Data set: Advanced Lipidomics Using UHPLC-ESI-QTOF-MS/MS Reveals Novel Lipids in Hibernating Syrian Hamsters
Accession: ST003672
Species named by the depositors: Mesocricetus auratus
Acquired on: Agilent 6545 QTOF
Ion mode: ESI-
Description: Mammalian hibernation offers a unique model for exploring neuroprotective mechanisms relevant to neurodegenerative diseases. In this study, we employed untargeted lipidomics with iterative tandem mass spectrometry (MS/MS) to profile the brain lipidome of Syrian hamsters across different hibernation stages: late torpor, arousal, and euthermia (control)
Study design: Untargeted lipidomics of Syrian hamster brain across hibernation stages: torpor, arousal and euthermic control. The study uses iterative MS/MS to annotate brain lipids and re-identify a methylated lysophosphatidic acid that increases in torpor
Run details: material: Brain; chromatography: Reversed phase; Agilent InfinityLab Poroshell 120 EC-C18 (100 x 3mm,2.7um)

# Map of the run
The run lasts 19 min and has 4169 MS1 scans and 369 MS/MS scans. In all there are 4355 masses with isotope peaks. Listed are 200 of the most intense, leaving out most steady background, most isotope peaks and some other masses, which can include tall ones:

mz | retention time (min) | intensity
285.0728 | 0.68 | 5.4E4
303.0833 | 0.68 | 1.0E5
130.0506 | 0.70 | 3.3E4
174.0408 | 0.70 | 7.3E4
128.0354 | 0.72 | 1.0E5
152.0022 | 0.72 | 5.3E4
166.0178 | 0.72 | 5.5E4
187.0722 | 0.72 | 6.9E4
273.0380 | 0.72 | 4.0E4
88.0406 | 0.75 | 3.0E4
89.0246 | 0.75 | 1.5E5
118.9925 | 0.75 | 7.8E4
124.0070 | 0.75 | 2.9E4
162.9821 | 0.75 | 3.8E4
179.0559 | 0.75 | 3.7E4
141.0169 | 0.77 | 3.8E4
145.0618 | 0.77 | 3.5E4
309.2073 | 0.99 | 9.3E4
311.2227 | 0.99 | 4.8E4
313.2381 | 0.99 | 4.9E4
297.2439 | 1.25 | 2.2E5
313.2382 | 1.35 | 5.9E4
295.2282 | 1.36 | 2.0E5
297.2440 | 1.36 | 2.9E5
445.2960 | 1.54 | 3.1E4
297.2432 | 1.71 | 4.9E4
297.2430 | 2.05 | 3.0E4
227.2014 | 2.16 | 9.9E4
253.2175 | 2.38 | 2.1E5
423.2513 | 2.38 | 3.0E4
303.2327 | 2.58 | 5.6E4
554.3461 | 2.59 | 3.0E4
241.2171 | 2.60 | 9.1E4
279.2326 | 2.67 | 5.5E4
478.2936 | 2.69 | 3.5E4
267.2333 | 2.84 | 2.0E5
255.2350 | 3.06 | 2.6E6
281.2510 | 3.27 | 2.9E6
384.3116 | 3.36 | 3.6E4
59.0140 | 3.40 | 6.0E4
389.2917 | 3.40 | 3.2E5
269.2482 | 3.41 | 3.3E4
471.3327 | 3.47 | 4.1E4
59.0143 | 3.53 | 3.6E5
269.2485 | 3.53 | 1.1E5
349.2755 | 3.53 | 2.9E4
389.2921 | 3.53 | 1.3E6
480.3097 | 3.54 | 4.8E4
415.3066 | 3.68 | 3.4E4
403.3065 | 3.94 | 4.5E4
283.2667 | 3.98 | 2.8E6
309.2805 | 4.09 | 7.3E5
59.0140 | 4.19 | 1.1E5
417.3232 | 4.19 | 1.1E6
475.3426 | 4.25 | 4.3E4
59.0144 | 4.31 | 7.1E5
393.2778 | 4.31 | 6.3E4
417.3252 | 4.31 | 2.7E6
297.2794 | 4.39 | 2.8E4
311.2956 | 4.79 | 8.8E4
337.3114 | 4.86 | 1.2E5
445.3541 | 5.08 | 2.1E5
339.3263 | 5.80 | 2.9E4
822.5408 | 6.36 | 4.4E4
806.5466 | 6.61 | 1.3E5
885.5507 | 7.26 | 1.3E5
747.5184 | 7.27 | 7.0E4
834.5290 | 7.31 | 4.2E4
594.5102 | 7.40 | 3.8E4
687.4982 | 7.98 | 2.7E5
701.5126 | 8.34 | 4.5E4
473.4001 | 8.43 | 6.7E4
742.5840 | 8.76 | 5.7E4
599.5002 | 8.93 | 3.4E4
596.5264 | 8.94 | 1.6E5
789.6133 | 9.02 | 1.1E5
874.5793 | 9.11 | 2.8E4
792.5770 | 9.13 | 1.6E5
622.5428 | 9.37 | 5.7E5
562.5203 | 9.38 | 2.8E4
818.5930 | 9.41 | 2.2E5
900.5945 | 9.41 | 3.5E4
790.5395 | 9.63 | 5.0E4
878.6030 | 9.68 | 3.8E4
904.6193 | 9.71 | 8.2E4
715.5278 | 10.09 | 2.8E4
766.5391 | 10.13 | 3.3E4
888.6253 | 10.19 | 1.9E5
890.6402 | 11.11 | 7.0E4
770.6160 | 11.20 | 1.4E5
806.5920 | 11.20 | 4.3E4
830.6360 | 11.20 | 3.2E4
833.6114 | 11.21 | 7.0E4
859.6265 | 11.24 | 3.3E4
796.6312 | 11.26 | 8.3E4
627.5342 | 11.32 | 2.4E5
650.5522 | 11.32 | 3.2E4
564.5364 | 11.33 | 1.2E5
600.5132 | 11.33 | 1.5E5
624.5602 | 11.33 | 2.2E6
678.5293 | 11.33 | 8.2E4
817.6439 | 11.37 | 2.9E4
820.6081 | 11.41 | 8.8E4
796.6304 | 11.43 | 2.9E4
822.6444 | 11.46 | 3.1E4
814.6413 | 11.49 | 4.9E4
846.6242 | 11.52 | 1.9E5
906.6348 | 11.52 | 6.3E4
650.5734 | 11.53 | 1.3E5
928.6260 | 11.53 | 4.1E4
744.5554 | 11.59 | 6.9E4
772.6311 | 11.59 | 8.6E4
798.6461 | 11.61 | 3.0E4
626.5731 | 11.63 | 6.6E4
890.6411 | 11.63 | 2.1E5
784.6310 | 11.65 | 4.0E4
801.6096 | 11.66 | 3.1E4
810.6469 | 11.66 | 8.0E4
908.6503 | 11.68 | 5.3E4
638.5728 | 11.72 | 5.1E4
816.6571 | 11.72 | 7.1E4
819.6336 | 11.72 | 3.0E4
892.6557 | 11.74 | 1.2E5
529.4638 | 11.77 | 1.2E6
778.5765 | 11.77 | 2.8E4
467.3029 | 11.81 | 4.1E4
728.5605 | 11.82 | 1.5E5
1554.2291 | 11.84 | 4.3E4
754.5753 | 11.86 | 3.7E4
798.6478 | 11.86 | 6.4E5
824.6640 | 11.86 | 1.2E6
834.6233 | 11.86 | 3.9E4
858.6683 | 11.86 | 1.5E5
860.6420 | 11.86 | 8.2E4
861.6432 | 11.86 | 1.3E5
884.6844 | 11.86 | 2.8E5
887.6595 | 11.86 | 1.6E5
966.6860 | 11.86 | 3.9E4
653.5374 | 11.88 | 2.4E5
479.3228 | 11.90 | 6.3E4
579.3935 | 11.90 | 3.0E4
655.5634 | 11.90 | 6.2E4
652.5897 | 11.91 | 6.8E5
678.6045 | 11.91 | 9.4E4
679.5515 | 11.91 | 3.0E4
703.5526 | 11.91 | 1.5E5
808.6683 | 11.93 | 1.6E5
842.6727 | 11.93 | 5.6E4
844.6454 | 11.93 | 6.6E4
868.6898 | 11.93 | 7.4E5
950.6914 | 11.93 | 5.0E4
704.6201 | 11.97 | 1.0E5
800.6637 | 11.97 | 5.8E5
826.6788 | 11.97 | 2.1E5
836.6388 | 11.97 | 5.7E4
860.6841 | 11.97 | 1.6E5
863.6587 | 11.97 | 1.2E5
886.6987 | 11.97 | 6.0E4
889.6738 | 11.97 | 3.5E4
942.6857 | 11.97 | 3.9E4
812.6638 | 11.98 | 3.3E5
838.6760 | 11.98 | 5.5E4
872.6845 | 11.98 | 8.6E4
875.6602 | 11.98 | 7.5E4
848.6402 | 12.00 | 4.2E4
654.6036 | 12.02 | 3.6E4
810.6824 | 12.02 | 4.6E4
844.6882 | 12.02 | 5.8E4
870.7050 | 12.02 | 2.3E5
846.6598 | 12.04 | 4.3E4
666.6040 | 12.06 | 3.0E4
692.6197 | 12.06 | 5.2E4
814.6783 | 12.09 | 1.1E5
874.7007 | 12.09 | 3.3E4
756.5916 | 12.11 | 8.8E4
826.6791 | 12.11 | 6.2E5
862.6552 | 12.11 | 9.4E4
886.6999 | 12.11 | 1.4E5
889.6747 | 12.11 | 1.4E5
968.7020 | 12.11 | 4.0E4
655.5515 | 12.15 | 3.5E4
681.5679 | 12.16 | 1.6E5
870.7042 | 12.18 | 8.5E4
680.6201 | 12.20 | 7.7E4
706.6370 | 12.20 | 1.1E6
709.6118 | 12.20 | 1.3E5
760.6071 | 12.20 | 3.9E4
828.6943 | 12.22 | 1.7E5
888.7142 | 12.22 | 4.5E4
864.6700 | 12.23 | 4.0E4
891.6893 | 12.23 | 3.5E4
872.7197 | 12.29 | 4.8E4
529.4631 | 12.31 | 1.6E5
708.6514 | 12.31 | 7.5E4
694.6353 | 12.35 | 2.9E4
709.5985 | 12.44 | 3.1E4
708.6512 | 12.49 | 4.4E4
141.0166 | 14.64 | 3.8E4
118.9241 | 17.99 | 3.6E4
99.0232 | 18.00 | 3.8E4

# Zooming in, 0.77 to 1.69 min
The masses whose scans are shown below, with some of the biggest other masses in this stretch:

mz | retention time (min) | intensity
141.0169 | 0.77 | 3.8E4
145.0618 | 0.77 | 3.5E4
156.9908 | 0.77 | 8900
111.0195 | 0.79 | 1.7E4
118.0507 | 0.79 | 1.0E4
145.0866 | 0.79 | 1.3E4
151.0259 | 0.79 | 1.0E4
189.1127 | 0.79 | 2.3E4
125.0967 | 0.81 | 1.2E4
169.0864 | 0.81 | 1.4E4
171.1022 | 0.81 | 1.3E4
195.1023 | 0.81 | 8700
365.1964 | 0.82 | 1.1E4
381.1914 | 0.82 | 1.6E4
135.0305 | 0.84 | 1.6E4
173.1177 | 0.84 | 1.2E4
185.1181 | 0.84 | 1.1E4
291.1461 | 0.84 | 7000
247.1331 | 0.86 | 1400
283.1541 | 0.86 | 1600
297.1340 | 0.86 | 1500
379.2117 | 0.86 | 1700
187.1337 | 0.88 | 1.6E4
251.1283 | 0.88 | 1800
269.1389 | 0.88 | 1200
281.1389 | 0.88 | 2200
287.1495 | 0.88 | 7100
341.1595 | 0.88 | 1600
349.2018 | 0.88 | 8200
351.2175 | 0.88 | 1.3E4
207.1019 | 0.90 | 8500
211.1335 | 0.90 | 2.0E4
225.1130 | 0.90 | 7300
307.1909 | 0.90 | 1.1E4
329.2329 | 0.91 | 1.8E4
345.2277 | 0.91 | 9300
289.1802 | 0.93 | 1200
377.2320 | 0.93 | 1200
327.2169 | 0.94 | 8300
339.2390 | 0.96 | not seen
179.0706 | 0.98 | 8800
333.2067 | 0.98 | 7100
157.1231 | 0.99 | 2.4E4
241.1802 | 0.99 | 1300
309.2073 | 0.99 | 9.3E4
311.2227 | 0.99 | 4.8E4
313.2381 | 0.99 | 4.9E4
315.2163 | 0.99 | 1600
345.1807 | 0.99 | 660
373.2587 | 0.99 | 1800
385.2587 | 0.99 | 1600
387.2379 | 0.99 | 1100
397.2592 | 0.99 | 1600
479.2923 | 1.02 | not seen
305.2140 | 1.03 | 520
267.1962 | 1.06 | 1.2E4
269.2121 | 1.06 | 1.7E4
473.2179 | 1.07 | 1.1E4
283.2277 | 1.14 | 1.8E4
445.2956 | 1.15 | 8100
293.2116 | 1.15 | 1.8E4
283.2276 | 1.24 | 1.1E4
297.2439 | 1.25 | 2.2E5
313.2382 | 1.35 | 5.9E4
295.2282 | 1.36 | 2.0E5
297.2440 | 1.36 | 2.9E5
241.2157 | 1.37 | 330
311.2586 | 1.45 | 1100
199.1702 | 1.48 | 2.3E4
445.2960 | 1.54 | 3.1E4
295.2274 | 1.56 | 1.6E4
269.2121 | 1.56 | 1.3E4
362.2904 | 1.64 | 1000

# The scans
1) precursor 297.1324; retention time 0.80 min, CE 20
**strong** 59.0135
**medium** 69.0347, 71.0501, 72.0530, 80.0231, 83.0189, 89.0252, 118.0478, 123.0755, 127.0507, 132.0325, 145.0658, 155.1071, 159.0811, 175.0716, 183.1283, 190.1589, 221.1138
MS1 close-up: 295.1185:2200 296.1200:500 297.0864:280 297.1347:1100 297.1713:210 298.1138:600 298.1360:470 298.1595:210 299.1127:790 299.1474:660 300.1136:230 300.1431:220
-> Small ions: 59.0135 C2H3O2-.

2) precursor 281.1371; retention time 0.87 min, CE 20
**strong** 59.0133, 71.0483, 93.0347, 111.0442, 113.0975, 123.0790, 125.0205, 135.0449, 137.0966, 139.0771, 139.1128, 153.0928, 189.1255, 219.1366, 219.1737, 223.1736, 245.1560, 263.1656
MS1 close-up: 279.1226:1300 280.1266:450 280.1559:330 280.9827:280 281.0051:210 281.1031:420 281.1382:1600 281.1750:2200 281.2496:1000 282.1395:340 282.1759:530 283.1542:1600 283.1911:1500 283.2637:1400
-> Small ions: 59.0133 C2H3O2-. The spectrum may be mixed.

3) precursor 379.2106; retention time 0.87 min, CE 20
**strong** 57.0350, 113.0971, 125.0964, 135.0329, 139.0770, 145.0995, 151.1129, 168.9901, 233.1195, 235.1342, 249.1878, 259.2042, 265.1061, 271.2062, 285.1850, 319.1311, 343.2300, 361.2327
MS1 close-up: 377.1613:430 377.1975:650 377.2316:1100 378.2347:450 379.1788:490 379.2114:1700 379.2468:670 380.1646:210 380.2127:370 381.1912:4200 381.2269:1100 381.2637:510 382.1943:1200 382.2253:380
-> Ion formula probably C19H32NaO6-. Another ion of the same compound would help confirm this.
Peak formulas, by exact mass:
m/z 271.2062 C17H28NaO- (C2H4O5 lost)
m/z 265.1061 C12H18NaO5- (C7H14O lost)
m/z 249.1878 C16H25O2- (C3H7NaO4 lost)
m/z 235.1342 C14H19O3-
m/z 151.1129 C10H15O-
m/z 139.0770 C8H11O2-
m/z 113.0971 C7H13O-
m/z 57.0350 C3H5O-

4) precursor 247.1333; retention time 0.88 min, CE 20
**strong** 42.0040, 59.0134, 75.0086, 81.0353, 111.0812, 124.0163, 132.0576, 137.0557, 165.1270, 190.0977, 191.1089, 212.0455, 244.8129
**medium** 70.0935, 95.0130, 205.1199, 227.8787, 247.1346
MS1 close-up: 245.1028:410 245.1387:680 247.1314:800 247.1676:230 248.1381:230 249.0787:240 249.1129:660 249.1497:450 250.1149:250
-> Ranked ion formulas (unconfirmed): C15H19O3- 0.87. Under C15H19O3-: assigned product ions: 191.1089 C12H15O2-, 165.1270 C11H17O-, 111.0812 C7H11O-, 95.0130 C5H3O2-, 81.0353 C5H5O-, 75.0086 C2H3O3-, 59.0134 C2H3O2-.

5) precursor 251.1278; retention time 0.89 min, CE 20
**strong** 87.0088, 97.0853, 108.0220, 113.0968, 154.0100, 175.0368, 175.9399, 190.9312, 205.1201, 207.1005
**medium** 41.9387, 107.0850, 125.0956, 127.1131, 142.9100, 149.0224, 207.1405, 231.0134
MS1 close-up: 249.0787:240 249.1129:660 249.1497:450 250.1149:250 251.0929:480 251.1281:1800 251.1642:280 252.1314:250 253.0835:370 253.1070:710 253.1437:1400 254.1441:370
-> Losses from the precursor: CH2O2 to 205.1201. Small ions: 87.0088 C3H3O3-.

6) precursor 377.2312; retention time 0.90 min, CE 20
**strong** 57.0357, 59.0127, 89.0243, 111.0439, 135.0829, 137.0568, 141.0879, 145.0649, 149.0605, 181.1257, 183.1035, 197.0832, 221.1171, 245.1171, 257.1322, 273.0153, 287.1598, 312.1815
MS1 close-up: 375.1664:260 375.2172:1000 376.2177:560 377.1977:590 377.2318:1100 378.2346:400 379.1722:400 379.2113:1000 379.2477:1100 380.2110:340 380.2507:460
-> Small ions: 59.0127 C2H3O2-, 57.0357 C3H5O-.

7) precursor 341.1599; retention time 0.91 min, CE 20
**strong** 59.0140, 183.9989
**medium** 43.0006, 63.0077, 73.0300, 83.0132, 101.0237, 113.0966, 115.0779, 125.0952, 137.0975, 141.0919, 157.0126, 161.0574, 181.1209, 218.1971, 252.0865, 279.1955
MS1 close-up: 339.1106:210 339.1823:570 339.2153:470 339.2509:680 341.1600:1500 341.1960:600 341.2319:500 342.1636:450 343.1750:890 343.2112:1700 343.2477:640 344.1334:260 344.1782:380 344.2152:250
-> Small ions: 115.0779 C6H11O2-, 73.0300 C3H5O2-, 59.0140 C2H3O2-.

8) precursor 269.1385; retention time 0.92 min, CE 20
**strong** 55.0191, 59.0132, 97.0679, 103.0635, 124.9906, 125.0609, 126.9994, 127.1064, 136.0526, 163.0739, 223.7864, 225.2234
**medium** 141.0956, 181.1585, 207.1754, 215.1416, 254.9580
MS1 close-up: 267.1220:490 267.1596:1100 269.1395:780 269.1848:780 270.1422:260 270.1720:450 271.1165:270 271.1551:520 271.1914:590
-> Ion formula probably C14H21O5-. Another ion of the same compound would help confirm this. The spectrum may be mixed.

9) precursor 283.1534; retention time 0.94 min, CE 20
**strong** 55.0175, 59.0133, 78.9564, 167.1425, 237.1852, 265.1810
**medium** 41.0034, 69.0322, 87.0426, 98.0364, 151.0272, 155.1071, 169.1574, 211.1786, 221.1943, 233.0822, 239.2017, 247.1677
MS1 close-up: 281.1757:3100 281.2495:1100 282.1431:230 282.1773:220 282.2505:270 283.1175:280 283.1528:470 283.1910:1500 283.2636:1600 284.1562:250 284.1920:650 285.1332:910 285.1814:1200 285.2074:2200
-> Small ions: 59.0133 C2H3O2-, 55.0175 C3H3O-, 41.0034 C2HO-. The spectrum may be mixed.

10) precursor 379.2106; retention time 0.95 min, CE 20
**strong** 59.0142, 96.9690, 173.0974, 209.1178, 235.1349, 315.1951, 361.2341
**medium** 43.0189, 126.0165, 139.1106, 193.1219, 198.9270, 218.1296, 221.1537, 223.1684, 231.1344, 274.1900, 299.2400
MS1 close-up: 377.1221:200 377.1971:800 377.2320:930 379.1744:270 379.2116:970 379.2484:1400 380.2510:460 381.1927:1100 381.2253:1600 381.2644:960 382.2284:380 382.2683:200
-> Ion formula probably C19H32NaO6-. Another ion of the same compound would help confirm this. The spectrum may be mixed.
Peak formulas, by exact mass:
m/z 315.1951 C18H28NaO3- (CH2O2 + H2O lost)
m/z 235.1349 C14H19O3-
m/z 231.1344 C13H20NaO2- (C6H12O4 lost)
m/z 173.0974 C12H13O-
m/z 139.1106 C7H16NaO-
m/z 59.0142 C2H3O2-
m/z 43.0189 C2H3O-

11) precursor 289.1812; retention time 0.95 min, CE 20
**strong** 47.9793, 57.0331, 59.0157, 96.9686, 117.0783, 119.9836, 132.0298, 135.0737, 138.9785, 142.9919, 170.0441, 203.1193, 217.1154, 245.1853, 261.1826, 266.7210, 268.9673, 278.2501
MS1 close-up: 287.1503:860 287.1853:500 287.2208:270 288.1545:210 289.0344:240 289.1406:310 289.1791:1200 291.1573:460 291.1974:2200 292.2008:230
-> Ion formula C18H25O3-; adduct and structure open. Another ion of the same compound would help confirm this. Some main peaks are unassigned, so the spectrum may be mixed.

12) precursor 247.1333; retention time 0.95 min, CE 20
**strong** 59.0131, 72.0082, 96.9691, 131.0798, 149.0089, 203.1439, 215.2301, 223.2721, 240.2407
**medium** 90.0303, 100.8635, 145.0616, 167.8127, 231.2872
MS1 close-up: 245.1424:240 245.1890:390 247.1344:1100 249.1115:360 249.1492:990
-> Losses from the precursor: CO2 to 203.1439. Small ions: 59.0131 C2H3O2-.

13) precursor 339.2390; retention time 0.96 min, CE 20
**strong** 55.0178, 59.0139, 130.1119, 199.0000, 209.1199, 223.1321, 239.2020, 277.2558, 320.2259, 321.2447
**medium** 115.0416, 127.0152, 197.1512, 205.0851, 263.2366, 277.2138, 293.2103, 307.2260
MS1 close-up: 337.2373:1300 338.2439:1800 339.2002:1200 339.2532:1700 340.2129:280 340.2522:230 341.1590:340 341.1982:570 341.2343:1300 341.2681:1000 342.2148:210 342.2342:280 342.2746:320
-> Small ions: 59.0139 C2H3O2-, 55.0178 C3H3O-.

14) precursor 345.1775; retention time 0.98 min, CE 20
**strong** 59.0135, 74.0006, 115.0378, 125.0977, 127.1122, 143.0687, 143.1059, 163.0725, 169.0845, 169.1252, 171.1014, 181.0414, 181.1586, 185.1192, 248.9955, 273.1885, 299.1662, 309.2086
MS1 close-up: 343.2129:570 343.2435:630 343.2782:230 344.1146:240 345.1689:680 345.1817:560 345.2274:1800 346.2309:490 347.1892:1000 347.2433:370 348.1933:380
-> Small ions: 169.1252 C10H17O2-, 59.0135 C2H3O2-.

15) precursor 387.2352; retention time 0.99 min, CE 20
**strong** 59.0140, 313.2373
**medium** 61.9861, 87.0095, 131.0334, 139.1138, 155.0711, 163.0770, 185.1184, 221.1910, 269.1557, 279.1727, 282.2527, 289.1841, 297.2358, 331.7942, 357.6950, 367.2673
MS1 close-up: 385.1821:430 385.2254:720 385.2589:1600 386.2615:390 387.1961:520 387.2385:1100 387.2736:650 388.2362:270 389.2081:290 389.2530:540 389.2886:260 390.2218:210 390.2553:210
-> Ion formula probably C20H35O7-. Another ion of the same compound would help confirm this. The spectrum may be mixed.
Peak formulas, by exact mass:
m/z 313.2373 C18H33O4- (C2H2O3 lost)
m/z 269.1557 C18H21O2-
m/z 221.1910 C15H25O- (C5H10O6 lost)
m/z 185.1184 C10H17O3-
m/z 163.0770 C10H11O2-
m/z 155.0711 C8H11O3-
m/z 139.1138 C9H15O-
m/z 131.0334 C5H7O4-
m/z 87.0095 C3H3O3-
m/z 59.0140 C2H3O2-

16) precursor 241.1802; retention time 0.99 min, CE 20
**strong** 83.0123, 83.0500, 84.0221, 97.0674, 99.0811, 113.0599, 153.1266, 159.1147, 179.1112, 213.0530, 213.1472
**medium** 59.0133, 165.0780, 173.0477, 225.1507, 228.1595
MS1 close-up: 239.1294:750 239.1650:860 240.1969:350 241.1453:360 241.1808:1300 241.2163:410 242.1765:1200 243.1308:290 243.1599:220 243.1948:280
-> Losses from the precursor: C2H4 to 213.1472. Ranked ion formulas (unconfirmed): C14H25O3- 0.82. The first would be C14H26O3 as [M-H]-. Under C14H25O3-: assigned product ions: 225.1507 C13H21O3-, 213.1472 C12H21O3-, 153.1266 C10H17O-, 113.0599 C6H9O2-, 99.0811 C6H11O-, 97.0674 C6H9O-, 83.0500 C5H7O-, 83.0123 C4H3O2-, 59.0133 C2H3O2-.

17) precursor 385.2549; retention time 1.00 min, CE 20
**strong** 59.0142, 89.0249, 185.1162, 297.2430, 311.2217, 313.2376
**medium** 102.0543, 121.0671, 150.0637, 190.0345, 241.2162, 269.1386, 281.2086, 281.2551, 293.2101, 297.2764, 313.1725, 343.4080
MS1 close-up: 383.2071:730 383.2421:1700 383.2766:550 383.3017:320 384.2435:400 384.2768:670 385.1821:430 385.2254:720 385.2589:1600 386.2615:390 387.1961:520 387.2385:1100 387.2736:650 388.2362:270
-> Small ions: 102.0543 C4H8NO2-, 59.0142 C2H3O2-.

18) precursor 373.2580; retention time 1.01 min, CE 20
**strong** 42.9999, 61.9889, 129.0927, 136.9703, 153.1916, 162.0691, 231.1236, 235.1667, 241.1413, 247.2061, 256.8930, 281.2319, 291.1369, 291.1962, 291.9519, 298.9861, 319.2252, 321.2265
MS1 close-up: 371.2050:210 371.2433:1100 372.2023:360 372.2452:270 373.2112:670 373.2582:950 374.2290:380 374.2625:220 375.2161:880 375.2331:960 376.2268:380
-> Ion formula probably C20H37O6-. Another ion of the same compound would help confirm this. Some main peaks are unassigned, so the spectrum may be mixed.

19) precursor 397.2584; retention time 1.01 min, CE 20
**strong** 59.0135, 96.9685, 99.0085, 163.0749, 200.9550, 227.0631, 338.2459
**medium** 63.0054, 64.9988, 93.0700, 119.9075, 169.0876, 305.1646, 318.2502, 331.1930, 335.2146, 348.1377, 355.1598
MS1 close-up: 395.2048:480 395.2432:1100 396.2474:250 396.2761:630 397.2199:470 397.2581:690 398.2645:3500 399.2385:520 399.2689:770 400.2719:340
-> Small ions: 59.0135 C2H3O2-.

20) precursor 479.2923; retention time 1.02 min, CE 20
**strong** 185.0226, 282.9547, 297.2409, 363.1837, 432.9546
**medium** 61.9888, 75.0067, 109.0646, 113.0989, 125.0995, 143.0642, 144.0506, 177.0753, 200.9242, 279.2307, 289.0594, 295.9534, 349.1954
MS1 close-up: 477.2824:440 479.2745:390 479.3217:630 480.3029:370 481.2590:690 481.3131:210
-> Small ions: 113.0989 C7H13O-, 75.0067 C2H3O3-.

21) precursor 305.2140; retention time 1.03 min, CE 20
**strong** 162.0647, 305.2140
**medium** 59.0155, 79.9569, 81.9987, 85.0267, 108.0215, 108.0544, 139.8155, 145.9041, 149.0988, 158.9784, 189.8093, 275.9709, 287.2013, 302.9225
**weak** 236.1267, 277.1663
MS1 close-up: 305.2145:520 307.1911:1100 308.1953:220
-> Ion formula probably C19H29O3-. Another ion of the same compound would help confirm this.

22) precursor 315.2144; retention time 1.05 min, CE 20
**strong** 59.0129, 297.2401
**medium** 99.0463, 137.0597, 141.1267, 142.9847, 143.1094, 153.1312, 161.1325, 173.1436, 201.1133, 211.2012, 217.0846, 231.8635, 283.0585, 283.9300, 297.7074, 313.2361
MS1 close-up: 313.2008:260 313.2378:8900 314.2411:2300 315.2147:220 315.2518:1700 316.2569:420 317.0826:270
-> Ion formula probably C17H31O5-. Another ion of the same compound would help confirm this. The spectrum may be mixed.

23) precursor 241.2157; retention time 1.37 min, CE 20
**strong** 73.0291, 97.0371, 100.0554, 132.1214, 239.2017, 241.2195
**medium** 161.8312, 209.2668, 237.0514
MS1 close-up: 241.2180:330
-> Ion formula probably C15H29O2-.

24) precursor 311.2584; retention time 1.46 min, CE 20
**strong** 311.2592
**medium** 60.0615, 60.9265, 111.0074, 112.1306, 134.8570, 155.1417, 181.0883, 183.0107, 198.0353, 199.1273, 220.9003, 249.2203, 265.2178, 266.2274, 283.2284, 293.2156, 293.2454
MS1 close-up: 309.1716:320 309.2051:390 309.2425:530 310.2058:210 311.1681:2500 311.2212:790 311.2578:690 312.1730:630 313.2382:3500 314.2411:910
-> Ion formula probably C19H35O3-. The spectrum may be mixed.

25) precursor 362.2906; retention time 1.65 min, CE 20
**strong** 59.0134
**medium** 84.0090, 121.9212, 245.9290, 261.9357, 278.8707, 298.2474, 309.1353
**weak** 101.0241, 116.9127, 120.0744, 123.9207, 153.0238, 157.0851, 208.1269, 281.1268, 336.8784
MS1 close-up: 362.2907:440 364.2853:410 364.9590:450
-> Small ions: 84.0090 C3H2NO2-, 59.0134 C2H3O2-. Ranked ion formulas (unconfirmed): C19H40NO5- 0.42.

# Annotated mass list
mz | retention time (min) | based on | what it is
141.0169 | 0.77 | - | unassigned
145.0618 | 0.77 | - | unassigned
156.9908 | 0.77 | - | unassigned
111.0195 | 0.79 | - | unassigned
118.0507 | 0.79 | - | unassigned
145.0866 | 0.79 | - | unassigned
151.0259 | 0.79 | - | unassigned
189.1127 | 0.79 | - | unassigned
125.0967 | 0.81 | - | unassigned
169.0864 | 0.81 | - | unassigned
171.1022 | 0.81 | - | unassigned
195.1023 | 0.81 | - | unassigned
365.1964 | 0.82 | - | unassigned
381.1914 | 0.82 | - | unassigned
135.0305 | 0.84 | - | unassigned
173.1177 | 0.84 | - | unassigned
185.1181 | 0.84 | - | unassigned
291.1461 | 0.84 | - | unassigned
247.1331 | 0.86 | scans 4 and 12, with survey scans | probably an isotope peak of 245.1387
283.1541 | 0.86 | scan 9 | unassigned
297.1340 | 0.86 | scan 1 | unassigned
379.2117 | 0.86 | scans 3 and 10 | tentatively C19H32NaO6-
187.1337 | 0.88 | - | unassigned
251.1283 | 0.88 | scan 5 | unassigned
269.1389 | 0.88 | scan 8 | tentatively C14H21O5- (the spectrum may be mixed)
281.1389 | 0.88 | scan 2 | unassigned
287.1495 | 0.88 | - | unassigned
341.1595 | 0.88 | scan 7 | unassigned
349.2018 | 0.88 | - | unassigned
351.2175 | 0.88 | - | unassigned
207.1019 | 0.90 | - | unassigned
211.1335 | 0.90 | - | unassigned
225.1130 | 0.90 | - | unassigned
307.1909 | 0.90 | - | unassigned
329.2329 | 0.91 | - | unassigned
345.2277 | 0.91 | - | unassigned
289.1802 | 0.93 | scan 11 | probably C18H25O3- (the spectrum may be mixed)
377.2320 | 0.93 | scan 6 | unassigned
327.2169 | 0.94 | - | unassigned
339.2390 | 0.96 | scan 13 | unassigned
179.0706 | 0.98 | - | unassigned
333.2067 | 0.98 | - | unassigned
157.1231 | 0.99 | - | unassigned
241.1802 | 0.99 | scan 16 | unassigned
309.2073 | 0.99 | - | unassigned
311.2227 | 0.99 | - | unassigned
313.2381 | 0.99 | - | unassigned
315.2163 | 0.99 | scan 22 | tentatively C17H31O5- (the spectrum may be mixed)
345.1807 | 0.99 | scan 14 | unassigned
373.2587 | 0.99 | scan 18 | tentatively C20H37O6- (the spectrum may be mixed)
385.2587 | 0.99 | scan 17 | unassigned
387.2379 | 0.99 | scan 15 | tentatively C20H35O7- (the spectrum may be mixed)
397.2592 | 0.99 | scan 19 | unassigned
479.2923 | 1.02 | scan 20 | unassigned
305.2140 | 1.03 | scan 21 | tentatively C19H29O3-
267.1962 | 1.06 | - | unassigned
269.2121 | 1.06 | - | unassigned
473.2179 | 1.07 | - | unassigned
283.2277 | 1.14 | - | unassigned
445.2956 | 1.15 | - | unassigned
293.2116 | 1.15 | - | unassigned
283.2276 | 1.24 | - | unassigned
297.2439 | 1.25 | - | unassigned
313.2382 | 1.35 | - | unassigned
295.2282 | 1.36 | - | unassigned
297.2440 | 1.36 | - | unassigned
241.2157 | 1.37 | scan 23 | tentatively C15H29O2-
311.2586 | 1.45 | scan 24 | tentatively C19H35O3- (the spectrum may be mixed)
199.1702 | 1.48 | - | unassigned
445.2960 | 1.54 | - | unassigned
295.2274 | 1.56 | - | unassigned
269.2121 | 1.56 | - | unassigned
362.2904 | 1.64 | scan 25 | unassigned